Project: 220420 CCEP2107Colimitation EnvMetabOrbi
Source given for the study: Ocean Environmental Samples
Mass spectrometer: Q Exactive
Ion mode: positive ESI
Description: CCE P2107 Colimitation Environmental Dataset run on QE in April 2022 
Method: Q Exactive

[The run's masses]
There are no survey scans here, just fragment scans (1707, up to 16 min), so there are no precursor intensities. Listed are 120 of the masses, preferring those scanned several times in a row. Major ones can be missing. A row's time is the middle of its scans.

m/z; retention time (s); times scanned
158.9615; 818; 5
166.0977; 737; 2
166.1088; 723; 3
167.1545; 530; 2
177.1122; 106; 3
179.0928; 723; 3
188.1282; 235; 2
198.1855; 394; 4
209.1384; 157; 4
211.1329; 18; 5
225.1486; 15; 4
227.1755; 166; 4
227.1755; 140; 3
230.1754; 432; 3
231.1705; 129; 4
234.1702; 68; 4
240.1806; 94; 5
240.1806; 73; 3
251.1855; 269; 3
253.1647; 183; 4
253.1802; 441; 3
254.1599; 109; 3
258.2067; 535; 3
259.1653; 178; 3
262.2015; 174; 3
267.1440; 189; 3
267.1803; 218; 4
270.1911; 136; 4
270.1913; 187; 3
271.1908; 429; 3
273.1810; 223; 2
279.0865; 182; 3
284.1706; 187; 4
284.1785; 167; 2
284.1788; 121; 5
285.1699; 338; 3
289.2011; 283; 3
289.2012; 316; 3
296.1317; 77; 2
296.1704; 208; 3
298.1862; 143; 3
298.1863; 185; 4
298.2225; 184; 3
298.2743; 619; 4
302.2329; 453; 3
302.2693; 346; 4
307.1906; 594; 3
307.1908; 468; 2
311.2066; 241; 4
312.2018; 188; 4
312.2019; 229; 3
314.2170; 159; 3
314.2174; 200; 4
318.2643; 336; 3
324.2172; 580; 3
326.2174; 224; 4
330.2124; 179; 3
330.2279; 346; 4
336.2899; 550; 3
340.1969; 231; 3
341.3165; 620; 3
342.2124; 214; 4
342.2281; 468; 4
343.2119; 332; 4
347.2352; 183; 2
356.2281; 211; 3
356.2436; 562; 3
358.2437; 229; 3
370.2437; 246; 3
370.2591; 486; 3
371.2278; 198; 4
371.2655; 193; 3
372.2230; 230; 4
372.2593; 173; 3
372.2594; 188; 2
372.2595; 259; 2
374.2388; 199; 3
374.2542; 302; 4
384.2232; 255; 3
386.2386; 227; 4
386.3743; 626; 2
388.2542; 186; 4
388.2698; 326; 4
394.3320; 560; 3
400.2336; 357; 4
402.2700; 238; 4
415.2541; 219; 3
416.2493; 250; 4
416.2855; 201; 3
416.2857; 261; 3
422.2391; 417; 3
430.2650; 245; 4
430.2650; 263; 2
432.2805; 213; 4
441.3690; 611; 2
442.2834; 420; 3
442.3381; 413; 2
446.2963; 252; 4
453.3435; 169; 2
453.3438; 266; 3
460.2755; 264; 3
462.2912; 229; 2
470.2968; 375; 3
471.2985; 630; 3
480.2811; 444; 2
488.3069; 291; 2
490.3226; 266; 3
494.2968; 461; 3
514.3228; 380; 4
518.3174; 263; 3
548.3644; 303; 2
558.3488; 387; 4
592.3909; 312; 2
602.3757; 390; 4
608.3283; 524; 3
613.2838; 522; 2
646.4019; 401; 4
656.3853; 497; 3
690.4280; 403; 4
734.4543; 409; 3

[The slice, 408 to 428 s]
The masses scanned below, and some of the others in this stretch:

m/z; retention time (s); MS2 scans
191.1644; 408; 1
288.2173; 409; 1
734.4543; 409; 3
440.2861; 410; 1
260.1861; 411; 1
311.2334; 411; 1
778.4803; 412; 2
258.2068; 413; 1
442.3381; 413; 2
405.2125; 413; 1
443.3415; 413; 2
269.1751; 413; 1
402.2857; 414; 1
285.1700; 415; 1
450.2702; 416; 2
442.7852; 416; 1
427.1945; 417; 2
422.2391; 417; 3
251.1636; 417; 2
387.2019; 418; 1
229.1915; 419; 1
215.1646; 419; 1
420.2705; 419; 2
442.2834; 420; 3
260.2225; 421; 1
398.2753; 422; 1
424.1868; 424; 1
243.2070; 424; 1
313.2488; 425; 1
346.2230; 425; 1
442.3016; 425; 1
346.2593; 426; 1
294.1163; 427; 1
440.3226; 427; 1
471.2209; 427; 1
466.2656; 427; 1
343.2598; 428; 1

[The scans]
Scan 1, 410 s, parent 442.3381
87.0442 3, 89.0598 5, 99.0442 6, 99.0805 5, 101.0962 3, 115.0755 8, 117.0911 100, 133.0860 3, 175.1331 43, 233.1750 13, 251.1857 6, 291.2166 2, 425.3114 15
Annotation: [M+NH4]+ of C21H44O8, probably PPG (7), CC(O)COC(C)COC(C)COC(C)COC(C)COC(C)COC(C)CO. Likely class: Organooxygen compounds.
Candidates for C21H44O8 [M+NH4]+, with the chance of each:
  PPG (7), CC(O)COC(C)COC(C)COC(C)COC(C)COC(C)COC(C)CO: 0.76
  CC(O)COCC(C)OCC(C)OCC(C)OCC(C)OCC(C)OCC(C)O: 0.04
  other: 0.20
Peak formulas, by exact mass:
  425.3114 C21H45O8+ (loss of NH3)
  251.1857 C12H27O5+ (loss of C9H21NO3)
  233.1750 C12H25O4+
  175.1331 C9H19O3+
  117.0911 C6H13O2+
  115.0755 C6H11O2+
  99.0805 C6H11O+
  99.0442 C5H7O2+
  89.0598 C4H9O2+ from *COC(C)CO

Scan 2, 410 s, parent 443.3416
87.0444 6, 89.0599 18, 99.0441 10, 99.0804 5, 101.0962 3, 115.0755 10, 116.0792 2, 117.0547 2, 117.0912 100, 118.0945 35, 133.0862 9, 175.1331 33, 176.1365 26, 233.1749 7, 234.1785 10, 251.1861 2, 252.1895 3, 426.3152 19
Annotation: C21H48NO8+; most likely C21H44O8 as [M+NH4]+. No structure assigned. What was isolated is the M+1 isotope of that ion.

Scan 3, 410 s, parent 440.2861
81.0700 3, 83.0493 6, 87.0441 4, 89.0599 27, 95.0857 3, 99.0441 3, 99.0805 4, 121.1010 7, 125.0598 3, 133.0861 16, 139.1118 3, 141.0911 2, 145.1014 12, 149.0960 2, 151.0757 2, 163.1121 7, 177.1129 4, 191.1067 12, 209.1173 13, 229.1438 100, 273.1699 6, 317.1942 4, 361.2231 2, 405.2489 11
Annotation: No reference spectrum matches. Formula candidates: C20H42NO9+ 0.64. The first would be C20H38O9 as [M+NH4]+. If C20H42NO9+: assigned product ions: 405.2489 C20H37O8+, 229.1438 C12H21O4+, 209.1173 C12H17O3+, 191.1067 C12H15O2+, 163.1121 C11H15O+, 145.1014 C11H13+, 121.1010 C9H13+, 89.0599 C4H9O2+, 83.0493 C5H7O+. Mass differences fit H2O + NH3 to 405.2489.

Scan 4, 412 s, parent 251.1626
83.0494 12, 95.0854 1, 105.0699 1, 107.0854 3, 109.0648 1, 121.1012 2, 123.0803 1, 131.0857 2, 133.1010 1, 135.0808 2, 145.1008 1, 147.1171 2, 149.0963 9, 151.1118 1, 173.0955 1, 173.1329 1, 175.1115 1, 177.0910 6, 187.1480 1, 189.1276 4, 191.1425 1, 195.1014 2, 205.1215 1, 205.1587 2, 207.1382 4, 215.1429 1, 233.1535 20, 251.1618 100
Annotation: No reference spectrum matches. No confident formula. Fragments with one fitting formula: 151.1118 C10H15O+, 149.0963 C10H13O+, 147.1171 C11H15+, 145.1008 C11H13+, 135.0808 C9H11O+, 131.0857 C10H11+, 123.0803 C8H11O+, 121.1012 C9H13+, 109.0648 C7H9O+, 107.0854 C8H11+, 105.0699 C8H9+, 95.0854 C7H11+, 83.0494 C5H7O+.

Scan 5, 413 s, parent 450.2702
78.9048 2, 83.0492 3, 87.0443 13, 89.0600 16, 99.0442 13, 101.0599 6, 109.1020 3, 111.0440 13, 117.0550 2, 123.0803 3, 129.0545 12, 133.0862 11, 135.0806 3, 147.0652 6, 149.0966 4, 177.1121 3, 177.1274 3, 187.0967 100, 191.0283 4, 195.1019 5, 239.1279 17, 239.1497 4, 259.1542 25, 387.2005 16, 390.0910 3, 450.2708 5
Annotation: Ion formula probably C21H40NO9+.
Peak formulas, by exact mass:
  450.2708 precursor
  387.2005 C19H31O8+
  259.1542 C13H23O5+ (loss of C8H17NO4)
  239.1497 C10H23O6+
  239.1279 C13H19O4+
  195.1019 C11H15O3+
  187.0967 C9H15O4+
  149.0966 C10H13O+
  147.0652 C6H11O4+
  129.0545 C6H9O3+
  111.0440 C6H7O2+
  101.0599 C5H9O2+
  99.0442 C5H7O2+
  89.0600 C4H9O2+
  87.0443 C4H7O2+

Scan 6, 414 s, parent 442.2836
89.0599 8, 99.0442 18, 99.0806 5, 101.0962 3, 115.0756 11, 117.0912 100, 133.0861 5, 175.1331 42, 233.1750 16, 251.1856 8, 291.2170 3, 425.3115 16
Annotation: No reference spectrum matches. Formula candidates: C20H44NO7S+ 0.17. Fragments with one fitting formula: 117.0912 C6H13O2+, 115.0756 C6H11O2+, 99.0806 C6H11O+, 99.0442 C5H7O2+, 89.0599 C4H9O2+.

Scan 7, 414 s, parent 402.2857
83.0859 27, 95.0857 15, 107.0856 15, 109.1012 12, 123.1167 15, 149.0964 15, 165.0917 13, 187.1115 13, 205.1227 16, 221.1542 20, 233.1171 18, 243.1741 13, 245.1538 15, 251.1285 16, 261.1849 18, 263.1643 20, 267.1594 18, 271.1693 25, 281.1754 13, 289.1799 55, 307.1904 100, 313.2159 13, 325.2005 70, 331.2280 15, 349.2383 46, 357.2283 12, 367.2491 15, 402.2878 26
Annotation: Ion formula probably C21H40NO6+.
Peak formulas, by exact mass:
  402.2878 precursor
  367.2491 C21H35O5+ (loss of H2O + NH3)
  357.2283 C19H33O6+ (loss of C2H7N)
  349.2383 C21H33O4+ (loss of 2 H2O + NH3)
  331.2280 C21H31O3+
  325.2005 C18H29O5+
  313.2159 C21H29O2+
  307.1904 C18H27O4+
  289.1799 C18H25O3+
  271.1693 C18H23O2+
  221.1542 C14H21O2+
  205.1227 C13H17O2+
  187.1115 C13H15O+
  165.0917 C10H13O2+
  149.0964 C10H13O+
  123.1167 C9H15+
  109.1012 C8H13+
  107.0856 C8H11+
  95.0857 C7H11+
  83.0859 C6H11+

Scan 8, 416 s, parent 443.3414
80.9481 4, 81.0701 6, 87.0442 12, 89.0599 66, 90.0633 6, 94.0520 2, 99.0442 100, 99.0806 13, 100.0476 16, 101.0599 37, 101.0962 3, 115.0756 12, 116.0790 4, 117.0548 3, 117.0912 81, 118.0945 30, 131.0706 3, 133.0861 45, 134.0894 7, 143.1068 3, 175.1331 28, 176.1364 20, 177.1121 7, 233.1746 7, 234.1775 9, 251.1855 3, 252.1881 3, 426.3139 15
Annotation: Ion formula probably C21H48NO8+. What was isolated is the M+1 isotope of that ion.

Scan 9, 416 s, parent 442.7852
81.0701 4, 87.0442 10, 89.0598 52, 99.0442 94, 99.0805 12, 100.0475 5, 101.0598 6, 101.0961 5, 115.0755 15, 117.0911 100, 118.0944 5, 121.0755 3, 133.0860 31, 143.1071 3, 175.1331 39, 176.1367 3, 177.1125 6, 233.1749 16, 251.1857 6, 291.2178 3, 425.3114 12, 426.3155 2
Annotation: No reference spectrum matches. No confident formula. Fragments with one fitting formula: 117.0911 C6H13O2+, 115.0755 C6H11O2+, 101.0598 C5H9O2+, 99.0805 C6H11O+, 99.0442 C5H7O2+, 89.0598 C4H9O2+, 87.0442 C4H7O2+. Possible markers: 89.0598 (polyethylene glycol unit).

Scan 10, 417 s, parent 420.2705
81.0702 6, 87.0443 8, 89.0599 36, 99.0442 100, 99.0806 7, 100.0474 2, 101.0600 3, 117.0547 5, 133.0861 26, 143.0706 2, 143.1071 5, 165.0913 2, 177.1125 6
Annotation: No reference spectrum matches. Formula candidates: C19H38N3O7+ 0.33. Fragments with one fitting formula: 143.1071 C8H15O2+, 99.0806 C6H11O+, 99.0442 C5H7O2+, 89.0599 C4H9O2+, 87.0443 C4H7O2+, 81.0702 C6H9+. Possible markers: 89.0599 (polyethylene glycol unit).

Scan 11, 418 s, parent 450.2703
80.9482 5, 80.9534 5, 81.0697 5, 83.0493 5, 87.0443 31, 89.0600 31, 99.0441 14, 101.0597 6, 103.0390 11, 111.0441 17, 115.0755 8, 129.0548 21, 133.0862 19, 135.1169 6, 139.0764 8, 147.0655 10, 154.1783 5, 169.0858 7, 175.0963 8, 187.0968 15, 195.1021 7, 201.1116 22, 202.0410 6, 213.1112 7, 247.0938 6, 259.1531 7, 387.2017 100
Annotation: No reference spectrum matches. Formula candidates: C21H40NO9+ 0.77. The first would be C21H36O9 as [M+NH4]+. If C21H40NO9+: assigned product ions: 387.2017 C19H31O8+, 201.1116 C10H17O4+, 195.1021 C11H15O3+, 187.0968 C9H15O4+, 175.0963 C8H15O4+, 169.0858 C9H13O3+, 147.0655 C6H11O4+, 139.0764 C8H11O2+, 135.1169 C10H15+, 129.0548 C6H9O3+, 115.0755 C6H11O2+, 111.0441 C6H7O2+, 103.0390 C4H7O3+, 101.0597 C5H9O2+, 99.0441 C5H7O2+, 89.0600 C4H9O2+, 87.0443 C4H7O2+, 83.0493 C5H7O+, 81.0697 C6H9+.

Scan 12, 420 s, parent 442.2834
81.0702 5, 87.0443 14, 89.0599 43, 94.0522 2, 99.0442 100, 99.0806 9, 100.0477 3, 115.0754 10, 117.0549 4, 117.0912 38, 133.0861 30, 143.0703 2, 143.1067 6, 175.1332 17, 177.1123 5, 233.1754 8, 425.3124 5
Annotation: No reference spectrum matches. Formula candidates: C20H44NO7S+ 0.18. Fragments with one fitting formula: 143.1067 C8H15O2+, 117.0912 C6H13O2+, 115.0754 C6H11O2+, 99.0806 C6H11O+, 99.0442 C5H7O2+, 89.0599 C4H9O2+, 87.0443 C4H7O2+. Possible markers: 89.0599 (polyethylene glycol unit).

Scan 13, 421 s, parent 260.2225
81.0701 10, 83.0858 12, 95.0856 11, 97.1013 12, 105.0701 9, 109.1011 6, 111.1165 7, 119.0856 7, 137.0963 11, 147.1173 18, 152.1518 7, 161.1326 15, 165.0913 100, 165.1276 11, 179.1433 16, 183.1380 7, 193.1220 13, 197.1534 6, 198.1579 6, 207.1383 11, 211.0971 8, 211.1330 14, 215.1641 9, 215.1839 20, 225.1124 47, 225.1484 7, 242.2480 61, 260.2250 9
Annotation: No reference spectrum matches. No confident formula. Fragments with one fitting formula: 111.1165 C8H15+, 97.1013 C7H13+, 83.0858 C6H11+.

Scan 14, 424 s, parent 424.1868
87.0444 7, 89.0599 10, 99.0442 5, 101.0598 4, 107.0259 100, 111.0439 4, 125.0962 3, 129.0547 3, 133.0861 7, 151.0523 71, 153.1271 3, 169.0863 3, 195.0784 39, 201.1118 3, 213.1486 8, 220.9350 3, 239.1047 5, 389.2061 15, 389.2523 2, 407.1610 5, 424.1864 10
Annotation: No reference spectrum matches. Formula candidates: C16H36KNO7P+ 0.58. The first would be C16H36NO7P as [M+K]+. If C16H36KNO7P+: peaks explained: 407.1610 C16H33KO7P+, 213.1486 C12H21O3+, 111.0439 C6H7O2+, 99.0442 C5H7O2+, 89.0599 C4H9O2+, 87.0444 C4H7O2+.

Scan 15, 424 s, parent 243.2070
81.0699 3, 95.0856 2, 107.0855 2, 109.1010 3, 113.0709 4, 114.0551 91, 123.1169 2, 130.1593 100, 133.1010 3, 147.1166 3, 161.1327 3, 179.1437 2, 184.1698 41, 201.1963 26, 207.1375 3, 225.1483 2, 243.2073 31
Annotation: C13H27N2O2+; most likely C13H26N2O2 as [M+H]+. No structure assigned.
Candidates for C13H26N2O2 [M+H]+, with the chance of each:
  CCCCCCCCNC(=O)CCNC(C)=O (in silico): 0.10
  other: 0.90
Peak formulas, by exact mass:
  243.2073 precursor
  201.1963 C11H25N2O+ (loss of C2H2O)
  184.1698 C11H22NO+ (loss of C2H5NO)
  130.1593 C8H20N+ (loss of C5H7NO2)
  114.0551 C5H8NO2+ (loss of C8H19N)

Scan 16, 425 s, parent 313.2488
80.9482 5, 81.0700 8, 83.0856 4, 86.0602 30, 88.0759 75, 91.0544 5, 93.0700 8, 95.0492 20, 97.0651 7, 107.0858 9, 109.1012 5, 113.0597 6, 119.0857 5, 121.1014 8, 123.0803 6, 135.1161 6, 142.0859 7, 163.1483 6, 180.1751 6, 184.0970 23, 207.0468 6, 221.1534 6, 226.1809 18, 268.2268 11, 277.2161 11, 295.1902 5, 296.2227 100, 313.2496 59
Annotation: C17H33N2O3+; most likely C17H32N2O3 as [M+H]+. No structure assigned.
Peak formulas, by exact mass:
  313.2496 precursor
  296.2227 C17H30NO3+ (loss of NH3)
  268.2268 C16H30NO2+ (loss of CH3NO)
  226.1809 C13H24NO2+ (loss of C4H9NO)
  221.1534 C14H21O2+
  184.0970 C9H14NO3+ (loss of C8H19N)
  180.1751 C12H22N+ (loss of C5H11NO3)
  163.1483 C12H19+ (loss of C5H14N2O3)
  142.0859 C7H12NO2+ (loss of C10H21NO)
  135.1161 C10H15+ (loss of C7H18N2O3)
  123.0803 C8H11O+ (loss of C9H22N2O2)
  121.1014 C9H13+ (loss of C8H20N2O3)
  119.0857 C9H11+
  113.0597 C6H9O2+
  109.1012 C8H13+
  107.0858 C8H11+
  97.0651 C6H9O+
  95.0492 C6H7O+
  93.0700 C7H9+
  91.0544 C7H7+
  88.0759 C4H10NO+
  86.0602 C4H8NO+
  83.0856 C6H11+
  81.0700 C6H9+

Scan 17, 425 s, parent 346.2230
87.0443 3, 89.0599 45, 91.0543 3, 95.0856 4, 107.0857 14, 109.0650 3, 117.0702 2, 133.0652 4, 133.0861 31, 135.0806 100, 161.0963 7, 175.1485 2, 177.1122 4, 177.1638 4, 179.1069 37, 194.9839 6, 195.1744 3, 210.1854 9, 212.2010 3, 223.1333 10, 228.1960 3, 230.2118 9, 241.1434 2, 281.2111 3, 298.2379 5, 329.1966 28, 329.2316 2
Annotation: [M+NH4]+ of C17H28O6; a weak lead is Cc1ccc(OCCOCCOCCOCCOCCO)cc1 or something close to it.
Candidates for C17H28O6 [M+NH4]+, with the chance of each:
  Cc1ccc(OCCOCCOCCOCCOCCO)cc1: 0.33
  Cc1cccc(OCCOCCOCCOCCOCCO)c1 (in silico): 0.04
  Cc1ccccc1OCCOCCOCCOCCOCCO (in silico): 0.03
  other: 0.60
Peak formulas, by exact mass:
  329.1966 C17H29O6+ (loss of NH3)
  230.2118 C13H28NO2+ (loss of C4H4O4)
  210.1854 C13H24NO+ (loss of C4H8O5)
  179.1069 C11H15O2+
  177.1122 C8H17O4+ (loss of C9H15NO2)
  161.0963 C11H13O+
  135.0806 C9H11O+
  133.0652 C9H9O+
  107.0857 C8H11+
  89.0599 C4H9O2+

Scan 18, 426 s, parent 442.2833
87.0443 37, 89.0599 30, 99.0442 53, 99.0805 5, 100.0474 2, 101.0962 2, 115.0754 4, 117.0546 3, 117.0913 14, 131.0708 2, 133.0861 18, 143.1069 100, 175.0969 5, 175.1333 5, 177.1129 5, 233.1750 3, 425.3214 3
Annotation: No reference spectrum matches. Formula candidates: C20H44NO7S+ 0.14. Fragments with one fitting formula: 143.1069 C8H15O2+, 117.0913 C6H13O2+, 99.0442 C5H7O2+, 89.0599 C4H9O2+, 87.0443 C4H7O2+. Possible markers: 89.0599 (polyethylene glycol unit).

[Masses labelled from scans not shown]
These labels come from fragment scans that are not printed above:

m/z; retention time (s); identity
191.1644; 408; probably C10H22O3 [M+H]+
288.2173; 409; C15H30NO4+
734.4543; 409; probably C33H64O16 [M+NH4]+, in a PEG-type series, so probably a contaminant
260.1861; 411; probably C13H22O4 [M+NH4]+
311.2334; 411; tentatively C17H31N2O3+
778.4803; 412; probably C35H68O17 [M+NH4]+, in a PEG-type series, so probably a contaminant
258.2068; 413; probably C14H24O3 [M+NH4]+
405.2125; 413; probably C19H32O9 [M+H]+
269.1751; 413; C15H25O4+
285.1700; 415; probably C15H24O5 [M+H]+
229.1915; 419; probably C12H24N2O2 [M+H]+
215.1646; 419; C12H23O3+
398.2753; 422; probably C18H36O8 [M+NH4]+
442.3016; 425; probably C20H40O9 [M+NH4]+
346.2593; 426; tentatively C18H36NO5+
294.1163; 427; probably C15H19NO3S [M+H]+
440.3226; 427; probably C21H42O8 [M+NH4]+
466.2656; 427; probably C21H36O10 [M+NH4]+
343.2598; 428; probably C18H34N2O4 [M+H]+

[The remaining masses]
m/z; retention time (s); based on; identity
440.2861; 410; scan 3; unknown
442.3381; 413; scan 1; likely PPG (7), C21H44O8 [M+NH4]+, usually a lab contaminant
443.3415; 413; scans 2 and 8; perhaps an isotope peak of C21H48NO8+
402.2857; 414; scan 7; tentatively C21H40NO6+
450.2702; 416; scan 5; tentatively C21H40NO9+
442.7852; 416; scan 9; unknown
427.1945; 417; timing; probably [M+Na]+ of the molecule that gives 405.2125 (C19H32O9)
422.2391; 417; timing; probably [M+NH4]+ of the molecule that gives 405.2125 (C19H32O9)
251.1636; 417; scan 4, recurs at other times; unknown (perhaps background, or a peak's tail)
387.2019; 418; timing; probably [M+H-H2O]+ of the molecule that gives 405.2125 (C19H32O9)
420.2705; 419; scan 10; unknown
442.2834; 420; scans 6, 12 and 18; unknown
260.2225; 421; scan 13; unknown
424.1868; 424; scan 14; unknown
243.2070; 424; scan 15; probably C13H26N2O2 [M+H]+
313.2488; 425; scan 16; probably C17H32N2O3 [M+H]+
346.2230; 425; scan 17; tentatively Cc1ccc(OCCOCCOCCOCCOCCO)cc1 or an isomer, C17H28O6 [M+NH4]+, usually a lab contaminant
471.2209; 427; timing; probably [M+Na]+ of the molecule that gives 466.2656 (C21H36O10)

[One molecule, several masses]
- At 413 s, 4 masses probably come from one molecule, C19H32O9: 405.2125 [M+H]+, 427.1945 [M+Na]+, 422.2391 [M+NH4]+ and 387.2019 [M+H-H2O]+.
- At 427 s, 2 masses probably come from one molecule, C21H36O10: 466.2656 [M+NH4]+ and 471.2209 [M+Na]+.